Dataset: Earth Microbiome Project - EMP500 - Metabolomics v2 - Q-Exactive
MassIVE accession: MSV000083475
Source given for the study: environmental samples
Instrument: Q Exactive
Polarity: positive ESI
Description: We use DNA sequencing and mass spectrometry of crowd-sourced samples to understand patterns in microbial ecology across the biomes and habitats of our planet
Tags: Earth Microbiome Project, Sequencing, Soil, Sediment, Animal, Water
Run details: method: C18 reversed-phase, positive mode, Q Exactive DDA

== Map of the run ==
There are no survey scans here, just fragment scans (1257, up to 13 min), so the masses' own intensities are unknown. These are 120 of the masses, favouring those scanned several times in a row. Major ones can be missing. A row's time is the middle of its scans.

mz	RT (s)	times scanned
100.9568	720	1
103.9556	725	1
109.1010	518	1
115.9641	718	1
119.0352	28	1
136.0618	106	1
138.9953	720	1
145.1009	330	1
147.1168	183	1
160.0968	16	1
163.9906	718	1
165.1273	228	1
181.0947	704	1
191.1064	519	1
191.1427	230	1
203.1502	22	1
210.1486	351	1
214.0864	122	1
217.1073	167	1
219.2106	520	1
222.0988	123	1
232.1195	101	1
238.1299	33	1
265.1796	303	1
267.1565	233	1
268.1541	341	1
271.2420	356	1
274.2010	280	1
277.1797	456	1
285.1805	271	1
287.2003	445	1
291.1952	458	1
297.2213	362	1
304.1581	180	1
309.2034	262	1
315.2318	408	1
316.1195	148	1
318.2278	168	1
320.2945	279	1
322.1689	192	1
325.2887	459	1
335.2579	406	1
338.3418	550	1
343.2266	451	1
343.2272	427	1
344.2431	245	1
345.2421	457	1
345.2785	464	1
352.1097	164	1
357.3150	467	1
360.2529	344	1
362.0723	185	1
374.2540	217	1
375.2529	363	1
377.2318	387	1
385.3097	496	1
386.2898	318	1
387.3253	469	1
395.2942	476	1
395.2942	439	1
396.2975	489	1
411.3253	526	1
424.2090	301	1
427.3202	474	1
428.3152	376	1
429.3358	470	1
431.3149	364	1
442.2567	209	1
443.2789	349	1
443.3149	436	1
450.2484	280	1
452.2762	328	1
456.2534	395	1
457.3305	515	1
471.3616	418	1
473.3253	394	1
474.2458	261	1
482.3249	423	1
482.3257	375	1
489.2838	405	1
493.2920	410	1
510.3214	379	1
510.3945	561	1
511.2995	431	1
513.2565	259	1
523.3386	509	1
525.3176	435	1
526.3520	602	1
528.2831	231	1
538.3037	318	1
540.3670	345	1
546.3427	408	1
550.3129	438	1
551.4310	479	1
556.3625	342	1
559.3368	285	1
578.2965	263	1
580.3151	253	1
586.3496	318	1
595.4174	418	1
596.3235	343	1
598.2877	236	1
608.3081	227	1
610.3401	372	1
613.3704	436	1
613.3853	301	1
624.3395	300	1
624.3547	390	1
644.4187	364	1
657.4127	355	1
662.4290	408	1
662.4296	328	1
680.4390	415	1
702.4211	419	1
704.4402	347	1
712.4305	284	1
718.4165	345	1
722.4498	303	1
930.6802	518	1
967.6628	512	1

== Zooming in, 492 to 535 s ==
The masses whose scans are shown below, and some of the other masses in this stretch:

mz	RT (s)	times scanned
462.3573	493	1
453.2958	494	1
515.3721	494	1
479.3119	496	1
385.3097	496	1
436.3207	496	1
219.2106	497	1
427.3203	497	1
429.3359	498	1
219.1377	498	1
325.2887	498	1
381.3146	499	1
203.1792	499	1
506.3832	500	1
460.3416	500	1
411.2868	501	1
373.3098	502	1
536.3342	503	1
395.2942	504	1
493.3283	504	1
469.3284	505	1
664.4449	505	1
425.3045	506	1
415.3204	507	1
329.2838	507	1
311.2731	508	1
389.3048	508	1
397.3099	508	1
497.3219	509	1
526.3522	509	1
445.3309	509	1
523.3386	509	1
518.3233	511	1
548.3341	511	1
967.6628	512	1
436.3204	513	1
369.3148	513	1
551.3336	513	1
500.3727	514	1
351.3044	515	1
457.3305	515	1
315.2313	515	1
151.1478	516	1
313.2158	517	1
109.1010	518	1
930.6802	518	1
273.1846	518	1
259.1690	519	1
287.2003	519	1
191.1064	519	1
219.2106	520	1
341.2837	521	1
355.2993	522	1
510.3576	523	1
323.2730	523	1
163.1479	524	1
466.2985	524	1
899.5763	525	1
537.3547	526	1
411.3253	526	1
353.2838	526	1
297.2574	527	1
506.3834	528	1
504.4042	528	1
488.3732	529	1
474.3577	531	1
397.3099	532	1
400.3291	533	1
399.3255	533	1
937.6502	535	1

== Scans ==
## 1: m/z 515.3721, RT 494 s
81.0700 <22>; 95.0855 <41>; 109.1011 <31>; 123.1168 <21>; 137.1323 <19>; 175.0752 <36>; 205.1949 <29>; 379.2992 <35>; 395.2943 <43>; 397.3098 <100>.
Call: Likely formula C32H50O5 ([M+H]+, ion C32H51O5+). (p = 0.83).
Peaks: 397.3098 C27H41O2+; 395.2943 C27H39O2+; 379.2992 C27H39O+; 205.1949 C15H25+; 175.0752 C11H11O2+; 137.1323 C10H17+; 109.1011 C8H13+; 95.0855 C7H11+; 81.0700 C6H9+

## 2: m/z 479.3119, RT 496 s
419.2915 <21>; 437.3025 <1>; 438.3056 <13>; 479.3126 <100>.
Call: Likely formula C29H44O4 ([M+Na]+, ion C29H44NaO4+). (p = 0.71). Likely class: Steroids and steroid derivatives.
Peaks: 479.3126 precursor; 437.3025 C27H42NaO3+; 419.2915 C27H40NaO2+
Structure candidates for C29H44O4 [M+Na]+, most likely first: CC(=O)OC1CCC2(C)C(=CCC3C2CCC2(C)C3CC(=O)C2C(C)C(=O)CCC(C)C)C1 (0.05); Diosgenin acetate, CC(=O)OC1CCC2(C)C(=CCC3C2CCC2(C)C3CC3OC4(CCC(C)CO4)C(C)C32)C1 (0.04); CC(=O)OC1CC2C(CCC3=CC(=O)CCC32C)C2CCC(C(C)CCC(=O)C(C)C)C12C (0.03); none of these (0.88)

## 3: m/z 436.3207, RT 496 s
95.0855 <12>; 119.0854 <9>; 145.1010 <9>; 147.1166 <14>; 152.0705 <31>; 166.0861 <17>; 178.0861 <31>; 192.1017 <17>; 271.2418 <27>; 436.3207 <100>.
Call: Best ion formula, uncertain: C29H42NO2+. Possibly formed in the source. (p = 0.63).
Peaks: 436.3207 precursor; 271.2418 C20H31+; 192.1017 C11H14NO2+; 178.0861 C10H12NO2+; 166.0861 C9H12NO2+; 152.0705 C8H10NO2+; 147.1166 C11H15+; 145.1010 C11H13+; 119.0854 C9H11+; 95.0855 C7H11+

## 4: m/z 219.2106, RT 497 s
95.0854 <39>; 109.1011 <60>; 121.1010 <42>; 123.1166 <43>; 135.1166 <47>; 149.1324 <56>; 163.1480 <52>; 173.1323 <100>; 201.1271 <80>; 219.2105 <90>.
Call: Composition C16H27+; not identified further. (p = 1.00).
Peaks: 219.2105 precursor; 163.1480 C12H19+; 149.1324 C11H17+; 109.1011 C8H13+; 95.0854 C7H11+

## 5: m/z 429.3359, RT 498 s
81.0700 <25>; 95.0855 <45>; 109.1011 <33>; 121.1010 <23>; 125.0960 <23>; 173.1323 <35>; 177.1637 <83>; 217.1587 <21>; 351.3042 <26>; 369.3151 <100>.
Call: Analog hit: 2a-Acetoxy-3,22-stictandione | CC(=O)OC1CC2(C)C(CCC3(C)C2CCC2C4(C)CCC(C)(C)C(=O)C4CCC23C)C(C)(C)C1=O | [M+H]+ | delta -70.0419 | -C4H6O. That gives C28H44O3 ([M+H]+). The link is tentative.
Peaks: 369.3151 C26H41O+; 351.3042 C26H39+; 177.1637 C13H21+; 173.1323 C13H17+; 125.0960 C8H13O+; 109.1011 C8H13+; 95.0855 C7H11+; 81.0700 C6H9+

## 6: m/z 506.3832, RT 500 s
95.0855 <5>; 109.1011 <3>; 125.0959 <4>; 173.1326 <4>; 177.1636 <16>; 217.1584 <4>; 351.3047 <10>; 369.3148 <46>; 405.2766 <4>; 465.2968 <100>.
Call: Best ion formula, uncertain: C30H52NO5+. Some main peaks are unassigned, so the spectrum may be mixed.

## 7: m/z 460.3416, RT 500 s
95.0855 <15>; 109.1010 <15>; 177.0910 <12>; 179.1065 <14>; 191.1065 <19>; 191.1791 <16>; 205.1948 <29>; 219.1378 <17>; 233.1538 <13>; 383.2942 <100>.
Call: Composition C28H46NO4+; not identified further. (p = 1.00).
Peaks: 383.2942 C26H39O2+; 233.1538 C15H21O2+; 219.1378 C14H19O2+; 205.1948 C15H25+; 191.1791 C14H23+; 191.1065 C12H15O2+; 179.1065 C11H15O2+; 177.0910 C11H13O2+; 109.1010 C8H13+; 95.0855 C7H11+

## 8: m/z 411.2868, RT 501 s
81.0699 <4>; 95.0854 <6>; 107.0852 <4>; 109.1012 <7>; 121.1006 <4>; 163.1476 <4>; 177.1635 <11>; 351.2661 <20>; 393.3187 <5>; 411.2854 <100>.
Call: Best ion formula, uncertain: C25H40NaO3+. Another ion of the same compound would help confirm this. (p = 0.72).
Peaks: 411.2854 precursor; 351.2661 C23H36NaO+; 177.1635 C13H21+; 163.1476 C12H19+; 109.1012 C8H13+; 107.0852 C8H11+; 95.0854 C7H11+; 81.0699 C6H9+

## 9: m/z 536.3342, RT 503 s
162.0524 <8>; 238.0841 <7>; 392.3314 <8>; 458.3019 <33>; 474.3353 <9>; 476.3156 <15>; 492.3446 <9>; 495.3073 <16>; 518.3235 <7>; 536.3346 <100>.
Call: Best ion formula, uncertain: C31H47NNaO5+. (p = 0.69).
Peaks: 536.3346 precursor; 518.3235 C31H45NNaO4+; 495.3073 C29H44NaO5+; 492.3446 C30H47NNaO3+; 476.3156 C31H42NO3+; 474.3353 C30H45NNaO2+; 458.3019 C29H41NNaO2+; 392.3314 C28H42N+; 238.0841 C13H13NNaO2+; 162.0524 C7H9NNaO2+
Structure candidates for C31H47NO5 [M+Na]+, most likely first: CC(=O)OC1CC2(C)C(CC(N)C3C4(C)CCC(O)C(C)C4CCC32C)C1=C(C=CC=C(C)C)C(=O)O (0.18); CC(=O)OC1CC2(C)C(C1=C(C=CC=C(C)C)C(=O)O)C(N)CC1C3(C)CCC(O)C(C)C3CCC12C (0.14); CC(=O)OC1CCC2(C)C(CCC3(C)C2CCC2C4C5(CCC4(C(C)=NO)OC5=O)CCC23C)C1(C)C (0.04); Daphnezomine D, CC(=O)OC1CCC2(C)OC(O)C1(C)C2CCC12C3=[N+]([O-])C4C(CCC45CCCC51)C2CCC3C(C)C (0.03); none of these (0.61)

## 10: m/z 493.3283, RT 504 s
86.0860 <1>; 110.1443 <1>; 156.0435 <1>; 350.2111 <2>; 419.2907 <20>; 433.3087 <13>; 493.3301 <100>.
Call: Best ion formula, uncertain: C30H46NaO4+. (p = 0.89).
Peaks: 493.3301 precursor; 419.2907 C27H40NaO2+

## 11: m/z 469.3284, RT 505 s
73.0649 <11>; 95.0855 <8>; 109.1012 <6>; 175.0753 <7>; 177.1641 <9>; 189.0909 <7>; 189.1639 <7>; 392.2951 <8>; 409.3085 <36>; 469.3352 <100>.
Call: Mass differences fit C2H4O2 to 409.3085. By mass alone: 109.1012 C8H13+, 95.0855 C7H11+, 73.0649 C4H9O+. Candidate ion formulas, none certain: C22H49N2O6S+ 0.15; C28H46NaO4+ 0.08. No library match.

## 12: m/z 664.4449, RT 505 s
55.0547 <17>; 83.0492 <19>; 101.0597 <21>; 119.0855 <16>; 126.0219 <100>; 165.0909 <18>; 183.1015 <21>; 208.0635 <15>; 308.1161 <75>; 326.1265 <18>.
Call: By mass alone: 119.0855 C9H11+, 101.0597 C5H9O2+, 83.0492 C5H7O+, 55.0547 C4H7+. No confident formula. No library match.

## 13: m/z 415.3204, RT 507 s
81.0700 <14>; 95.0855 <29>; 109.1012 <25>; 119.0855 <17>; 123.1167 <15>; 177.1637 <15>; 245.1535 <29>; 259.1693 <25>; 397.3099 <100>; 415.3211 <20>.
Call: [M+H]+ of C27H42O3; a weak lead is CCC1(C)CCCC2(C)C1CCC1(C)C2CC(O)C2(C)C3=C(CCC12)C(C)OC3=O or something close to it. (p = 0.51).
Peaks: 415.3211 precursor; 397.3099 C27H41O2+; 259.1693 C17H23O2+; 245.1535 C16H21O2+; 177.1637 C13H21+; 119.0855 C9H11+; 109.1012 C8H13+; 95.0855 C7H11+; 81.0700 C6H9+
Structure candidates for C27H42O3 [M+H]+, most likely first: CCC1(C)CCCC2(C)C1CCC1(C)C2CC(O)C2(C)C3=C(CCC12)C(C)OC3=O (0.21); CCC12CCCC(C)(C)C1CCC1(C)C2CC(O)C2(C)C3=C(CCC12)C(C)OC3=O (0.09); none of these (0.70)

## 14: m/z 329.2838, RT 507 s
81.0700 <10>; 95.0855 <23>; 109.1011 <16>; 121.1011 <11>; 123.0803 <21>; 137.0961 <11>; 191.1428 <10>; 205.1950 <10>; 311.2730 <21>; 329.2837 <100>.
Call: Composition C23H37O+; not identified further. (p = 0.98).
Peaks: 329.2837 precursor; 311.2730 C23H35+; 205.1950 C15H25+; 191.1428 C13H19O+; 137.0961 C9H13O+; 123.0803 C8H11O+; 109.1011 C8H13+; 95.0855 C7H11+; 81.0700 C6H9+

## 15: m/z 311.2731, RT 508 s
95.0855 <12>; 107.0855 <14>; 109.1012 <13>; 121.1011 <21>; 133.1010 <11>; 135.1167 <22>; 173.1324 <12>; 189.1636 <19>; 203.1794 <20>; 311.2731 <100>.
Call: Best ion formula, uncertain: C23H35+. (p = 0.78).
Peaks: 311.2731 precursor; 203.1794 C15H23+; 189.1636 C14H21+; 173.1324 C13H17+; 109.1012 C8H13+; 107.0855 C8H11+; 95.0855 C7H11+

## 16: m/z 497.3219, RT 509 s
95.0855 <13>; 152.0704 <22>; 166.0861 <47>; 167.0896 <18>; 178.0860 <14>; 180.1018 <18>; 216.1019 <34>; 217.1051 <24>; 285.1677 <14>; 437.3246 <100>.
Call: By mass alone: 152.0704 C8H10NO2+, 95.0855 C7H11+. No confident formula. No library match.

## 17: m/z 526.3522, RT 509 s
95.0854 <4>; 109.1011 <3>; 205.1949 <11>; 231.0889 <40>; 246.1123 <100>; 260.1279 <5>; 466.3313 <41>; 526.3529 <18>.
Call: Likely formula C32H47NO5 ([M+H]+, ion C32H48NO5+). (p = 0.82).
Peaks: 526.3529 precursor; 466.3313 C30H44NO3+; 260.1279 C15H18NO3+; 246.1123 C14H16NO3+; 231.0889 C13H13NO3+•; 205.1949 C15H25+; 95.0854 C7H11+

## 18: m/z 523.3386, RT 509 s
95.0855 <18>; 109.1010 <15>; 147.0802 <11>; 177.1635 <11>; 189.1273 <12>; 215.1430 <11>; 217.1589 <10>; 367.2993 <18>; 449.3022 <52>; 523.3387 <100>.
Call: By mass alone: 109.1010 C8H13+, 95.0855 C7H11+. Candidate ion formulas, none certain: C28H47N2O7+ 0.25. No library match.

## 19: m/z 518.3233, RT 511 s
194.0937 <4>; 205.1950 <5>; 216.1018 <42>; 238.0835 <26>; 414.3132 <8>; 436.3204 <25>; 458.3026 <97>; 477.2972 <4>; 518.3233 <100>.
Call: Likely formula C31H45NO4 ([M+Na]+, ion C31H45NNaO4+). (p = 0.96).
Peaks: 518.3233 precursor; 477.2972 C29H42NaO4+; 458.3026 C29H41NNaO2+; 436.3204 C29H42NO2+; 414.3132 C28H41NNa+; 238.0835 C13H13NNaO2+; 216.1018 C13H14NO2+; 205.1950 C15H25+; 194.0937 C12H13NNa+

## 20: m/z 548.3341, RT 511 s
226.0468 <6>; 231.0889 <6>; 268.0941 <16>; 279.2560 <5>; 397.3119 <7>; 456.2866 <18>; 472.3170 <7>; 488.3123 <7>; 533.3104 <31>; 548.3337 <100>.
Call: Elutes with scan 17, and together they fit one molecule, C32H47NO5, as [M+H]+ there and [M+Na]+ here. The ion is then C32H47NNaO5+.
Peaks: 548.3337 precursor; 533.3104 C31H44NNaO5+•; 488.3123 C30H43NNaO3+; 472.3170 C30H43NNaO2+; 456.2866 C29H39NNaO2+; 268.0941 C14H15NNaO3+; 231.0889 C13H13NO3+•; 226.0468 C11H9NNaO3+

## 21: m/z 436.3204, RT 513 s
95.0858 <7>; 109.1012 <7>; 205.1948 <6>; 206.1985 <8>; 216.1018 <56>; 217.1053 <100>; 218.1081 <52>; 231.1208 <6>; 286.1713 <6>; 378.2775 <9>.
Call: By mass alone: 109.1012 C8H13+, 95.0858 C7H11+. No confident formula. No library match.

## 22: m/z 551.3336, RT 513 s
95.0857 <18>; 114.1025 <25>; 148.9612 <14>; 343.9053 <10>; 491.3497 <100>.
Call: By mass alone: 114.1025 C5H12N3+, 95.0857 C7H11+. No confident formula. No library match.

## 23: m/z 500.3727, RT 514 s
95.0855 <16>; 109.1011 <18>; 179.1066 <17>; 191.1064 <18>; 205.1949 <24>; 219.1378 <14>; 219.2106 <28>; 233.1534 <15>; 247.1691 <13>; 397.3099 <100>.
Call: Composition C31H50NO4+; not identified further. (p = 0.98).
Peaks: 397.3099 C27H41O2+; 247.1691 C16H23O2+; 233.1534 C15H21O2+; 219.2106 C16H27+; 219.1378 C14H19O2+; 205.1949 C15H25+; 191.1064 C12H15O2+; 179.1066 C11H15O2+; 109.1011 C8H13+; 95.0855 C7H11+

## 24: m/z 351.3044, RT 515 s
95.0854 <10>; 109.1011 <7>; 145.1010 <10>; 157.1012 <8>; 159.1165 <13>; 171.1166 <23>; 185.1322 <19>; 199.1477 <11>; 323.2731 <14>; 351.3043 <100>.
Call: Best ion formula, uncertain: C26H39+. (p = 0.83).
Peaks: 351.3043 precursor; 323.2731 C24H35+; 199.1477 C15H19+; 185.1322 C14H17+; 171.1166 C13H15+; 159.1165 C12H15+; 157.1012 C12H13+; 145.1010 C11H13+; 109.1011 C8H13+; 95.0854 C7H11+

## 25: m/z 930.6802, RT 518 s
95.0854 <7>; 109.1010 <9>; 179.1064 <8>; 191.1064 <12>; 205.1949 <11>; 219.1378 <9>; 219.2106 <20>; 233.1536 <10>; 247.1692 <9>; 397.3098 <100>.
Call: Likely formula C29H44O4 ([2M+NH4]+, ion C58H92NO8+). Another ion of the same compound would help confirm this. (p = 0.77).
Peaks: 397.3098 C27H41O2+; 247.1692 C16H23O2+; 233.1536 C15H21O2+; 219.2106 C16H27+; 219.1378 C14H19O2+; 205.1949 C15H25+; 191.1064 C12H15O2+; 179.1064 C11H15O2+; 109.1010 C8H13+; 95.0854 C7H11+

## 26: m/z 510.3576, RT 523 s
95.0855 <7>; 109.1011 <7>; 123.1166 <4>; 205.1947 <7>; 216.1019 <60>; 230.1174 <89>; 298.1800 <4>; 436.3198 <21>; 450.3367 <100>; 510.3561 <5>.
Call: Likely formula C32H47NO4 ([M+H]+, ion C32H48NO4+). (p = 0.84).
Peaks: 510.3561 precursor; 450.3367 C30H44NO2+; 436.3198 C29H42NO2+; 298.1800 C19H24NO2+; 230.1174 C14H16NO2+; 216.1019 C13H14NO2+; 205.1947 C15H25+; 109.1011 C8H13+; 95.0855 C7H11+

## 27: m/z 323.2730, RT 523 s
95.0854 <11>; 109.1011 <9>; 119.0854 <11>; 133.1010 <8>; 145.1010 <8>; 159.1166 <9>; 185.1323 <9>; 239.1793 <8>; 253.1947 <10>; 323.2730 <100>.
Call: Composition C24H35+; not identified further. (p = 0.93).
Peaks: 323.2730 precursor; 253.1947 C19H25+; 239.1793 C18H23+; 185.1323 C14H17+; 159.1166 C12H15+; 145.1010 C11H13+; 119.0854 C9H11+; 109.1011 C8H13+; 95.0854 C7H11+

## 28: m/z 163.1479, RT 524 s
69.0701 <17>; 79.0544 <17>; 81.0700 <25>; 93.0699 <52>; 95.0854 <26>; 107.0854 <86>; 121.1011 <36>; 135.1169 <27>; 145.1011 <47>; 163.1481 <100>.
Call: Composition C12H19+; not identified further. (p = 1.00).
Peaks: 163.1481 precursor; 107.0854 C8H11+; 95.0854 C7H11+; 93.0699 C7H9+; 81.0700 C6H9+; 79.0544 C6H7+; 69.0701 C5H9+

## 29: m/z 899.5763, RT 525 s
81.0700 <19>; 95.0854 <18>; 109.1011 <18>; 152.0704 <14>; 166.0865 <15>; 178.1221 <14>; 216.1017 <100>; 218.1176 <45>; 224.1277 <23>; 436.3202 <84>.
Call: By mass alone: 166.0865 C9H12NO2+, 152.0704 C8H10NO2+, 109.1011 C8H13+, 95.0854 C7H11+, 81.0700 C6H9+. No confident formula. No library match.

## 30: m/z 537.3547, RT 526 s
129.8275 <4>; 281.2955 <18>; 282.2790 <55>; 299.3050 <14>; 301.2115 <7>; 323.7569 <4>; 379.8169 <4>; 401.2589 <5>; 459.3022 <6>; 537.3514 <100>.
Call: No confident formula. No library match.

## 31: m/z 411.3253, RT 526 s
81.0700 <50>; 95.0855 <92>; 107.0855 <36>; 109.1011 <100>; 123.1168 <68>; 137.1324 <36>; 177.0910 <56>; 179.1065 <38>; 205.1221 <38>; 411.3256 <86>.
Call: Composition C28H43O2+; not identified further. (p = 1.00).
Peaks: 411.3256 precursor; 205.1221 C13H17O2+; 179.1065 C11H15O2+; 177.0910 C11H13O2+; 137.1324 C10H17+; 109.1011 C8H13+; 107.0855 C8H11+; 95.0855 C7H11+; 81.0700 C6H9+

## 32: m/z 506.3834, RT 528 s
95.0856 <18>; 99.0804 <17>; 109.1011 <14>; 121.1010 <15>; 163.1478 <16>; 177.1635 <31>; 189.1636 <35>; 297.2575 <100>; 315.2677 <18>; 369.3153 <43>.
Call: Composition C30H52NO5+; not identified further. (p = 0.99).
Peaks: 369.3153 C26H41O+; 315.2677 C22H35O+; 297.2575 C22H33+; 189.1636 C14H21+; 177.1635 C13H21+; 163.1478 C12H19+; 109.1011 C8H13+; 99.0804 C6H11O+; 95.0856 C7H11+

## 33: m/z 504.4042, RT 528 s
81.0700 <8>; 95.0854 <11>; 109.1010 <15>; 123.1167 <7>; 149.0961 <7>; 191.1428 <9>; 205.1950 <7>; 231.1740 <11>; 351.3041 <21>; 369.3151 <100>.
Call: Composition C31H54NO4+; not identified further. (p = 1.00).
Peaks: 369.3151 C26H41O+; 231.1740 C16H23O+; 205.1950 C15H25+; 191.1428 C13H19O+; 149.0961 C10H13O+; 109.1010 C8H13+; 95.0854 C7H11+; 81.0700 C6H9+

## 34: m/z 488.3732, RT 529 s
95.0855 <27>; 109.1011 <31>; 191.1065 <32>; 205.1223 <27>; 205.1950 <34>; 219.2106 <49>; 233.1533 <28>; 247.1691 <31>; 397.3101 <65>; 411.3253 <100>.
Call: Composition C30H50NO4+; not identified further. (p = 1.00).
Peaks: 411.3253 C28H43O2+; 397.3101 C27H41O2+; 247.1691 C16H23O2+; 233.1533 C15H21O2+; 219.2106 C16H27+; 205.1950 C15H25+; 205.1223 C13H17O2+; 191.1065 C12H15O2+; 109.1011 C8H13+; 95.0855 C7H11+

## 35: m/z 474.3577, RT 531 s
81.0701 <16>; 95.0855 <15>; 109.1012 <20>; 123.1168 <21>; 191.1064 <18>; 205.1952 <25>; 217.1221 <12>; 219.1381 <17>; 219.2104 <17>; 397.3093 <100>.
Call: Composition C29H48NO4+; not identified further. (p = 1.00). Likely class: Prenol lipids.
Peaks: 397.3093 C27H41O2+; 219.2104 C16H27+; 219.1381 C14H19O2+; 217.1221 C14H17O2+; 205.1952 C15H25+; 191.1064 C12H15O2+; 109.1012 C8H13+; 95.0855 C7H11+; 81.0701 C6H9+

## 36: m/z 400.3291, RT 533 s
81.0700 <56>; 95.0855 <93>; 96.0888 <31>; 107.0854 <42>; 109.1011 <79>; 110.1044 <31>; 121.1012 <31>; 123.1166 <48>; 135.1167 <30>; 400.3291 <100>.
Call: Likely formula C27H42O2 ([M+H]+, ion C27H43O2+). What was isolated is the M+1 isotope of that ion. (p = 0.75)

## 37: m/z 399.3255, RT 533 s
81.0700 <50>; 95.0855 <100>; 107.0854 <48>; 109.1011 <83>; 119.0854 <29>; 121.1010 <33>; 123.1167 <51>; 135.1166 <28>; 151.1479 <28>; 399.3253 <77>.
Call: Likely formula C27H42O2 ([M+H]+, ion C27H43O2+). (p = 0.79).
Peaks: 399.3253 precursor; 151.1479 C11H19+; 119.0854 C9H11+; 109.1011 C8H13+; 107.0854 C8H11+; 95.0855 C7H11+; 81.0700 C6H9+

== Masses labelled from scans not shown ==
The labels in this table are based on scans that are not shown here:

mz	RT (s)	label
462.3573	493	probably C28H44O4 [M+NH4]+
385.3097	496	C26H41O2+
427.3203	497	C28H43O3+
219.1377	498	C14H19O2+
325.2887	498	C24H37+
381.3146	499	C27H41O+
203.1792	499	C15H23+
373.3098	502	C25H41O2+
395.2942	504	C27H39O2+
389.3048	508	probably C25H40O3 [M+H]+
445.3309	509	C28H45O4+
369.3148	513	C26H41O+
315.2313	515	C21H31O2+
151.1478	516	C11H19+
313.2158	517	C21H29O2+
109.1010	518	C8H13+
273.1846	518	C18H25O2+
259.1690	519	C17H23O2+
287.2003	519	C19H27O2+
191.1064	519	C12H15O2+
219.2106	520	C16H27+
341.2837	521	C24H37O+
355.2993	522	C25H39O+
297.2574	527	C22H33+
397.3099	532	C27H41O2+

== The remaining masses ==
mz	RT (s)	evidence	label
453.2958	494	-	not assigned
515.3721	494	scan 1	probably C32H50O5 [M+H]+
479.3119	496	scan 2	probably C29H44O4 [M+Na]+
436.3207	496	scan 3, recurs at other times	tentatively C29H42NO2+ (perhaps background, or a peak's tail)
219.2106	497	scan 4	C16H27+
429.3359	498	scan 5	probably C28H44O3 [M+H]+
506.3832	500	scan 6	tentatively C30H52NO5+ (the spectrum may be mixed)
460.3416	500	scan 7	C28H46NO4+
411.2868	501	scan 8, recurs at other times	tentatively C25H40NaO3+ (perhaps background, or a peak's tail)
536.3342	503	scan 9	tentatively C31H47NNaO5+
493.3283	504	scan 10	tentatively C30H46NaO4+
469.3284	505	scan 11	not assigned
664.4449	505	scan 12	not assigned
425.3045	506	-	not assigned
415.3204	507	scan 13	tentatively CCC1(C)CCCC2(C)C1CCC1(C)C2CC(O)C2(C)C3=C(CCC12)C(C)OC3=O or an isomer, C27H42O3 [M+H]+
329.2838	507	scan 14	C23H37O+
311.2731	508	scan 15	tentatively C23H35+
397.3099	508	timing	probably [M+H-H2O]+ of the molecule that gives 415.3204 (C27H42O3)
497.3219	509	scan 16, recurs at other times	not assigned (perhaps background, or a peak's tail)
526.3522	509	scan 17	probably C32H47NO5 [M+H]+
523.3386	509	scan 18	not assigned
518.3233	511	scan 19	probably C31H45NO4 [M+Na]+
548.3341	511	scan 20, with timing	probably [M+Na]+ of the molecule that gives 526.3522 (C32H47NO5)
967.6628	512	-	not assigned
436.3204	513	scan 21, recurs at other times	not assigned (perhaps background, or a peak's tail)
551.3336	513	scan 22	not assigned
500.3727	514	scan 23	C31H50NO4+
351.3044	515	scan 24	tentatively C26H39+
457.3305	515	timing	probably [M+H]+ of the molecule that gives 930.6802 (C29H44O4)
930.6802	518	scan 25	probably C29H44O4 [2M+NH4]+
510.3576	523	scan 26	probably C32H47NO4 [M+H]+
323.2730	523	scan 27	C24H35+
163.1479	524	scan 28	C12H19+
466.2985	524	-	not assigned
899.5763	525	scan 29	not assigned
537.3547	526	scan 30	not assigned
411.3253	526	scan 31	C28H43O2+
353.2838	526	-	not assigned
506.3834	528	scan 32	C30H52NO5+
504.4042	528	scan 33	C31H54NO4+
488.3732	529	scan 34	C30H50NO4+
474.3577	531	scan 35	C29H48NO4+
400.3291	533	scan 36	perhaps an isotope peak of C27H43O2+
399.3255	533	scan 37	probably C27H42O2 [M+H]+
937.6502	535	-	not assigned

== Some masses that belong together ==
- At 507 s, 2 masses probably come from one molecule, tentatively CCC1(C)CCCC2(C)C1CCC1(C)C2CC(O)C2(C)C3=C(CCC12)C(C)OC3=O or an isomer (C27H42O3): 415.3204 [M+H]+ and 397.3099 [M+H-H2O]+.
- At 509 s, 2 masses probably come from one molecule, C32H47NO5: 526.3522 [M+H]+ and 548.3341 [M+Na]+.
- At 518 s, 2 masses probably come from one molecule, C29H44O4: 930.6802 [2M+NH4]+ and 457.3305 [M+H]+.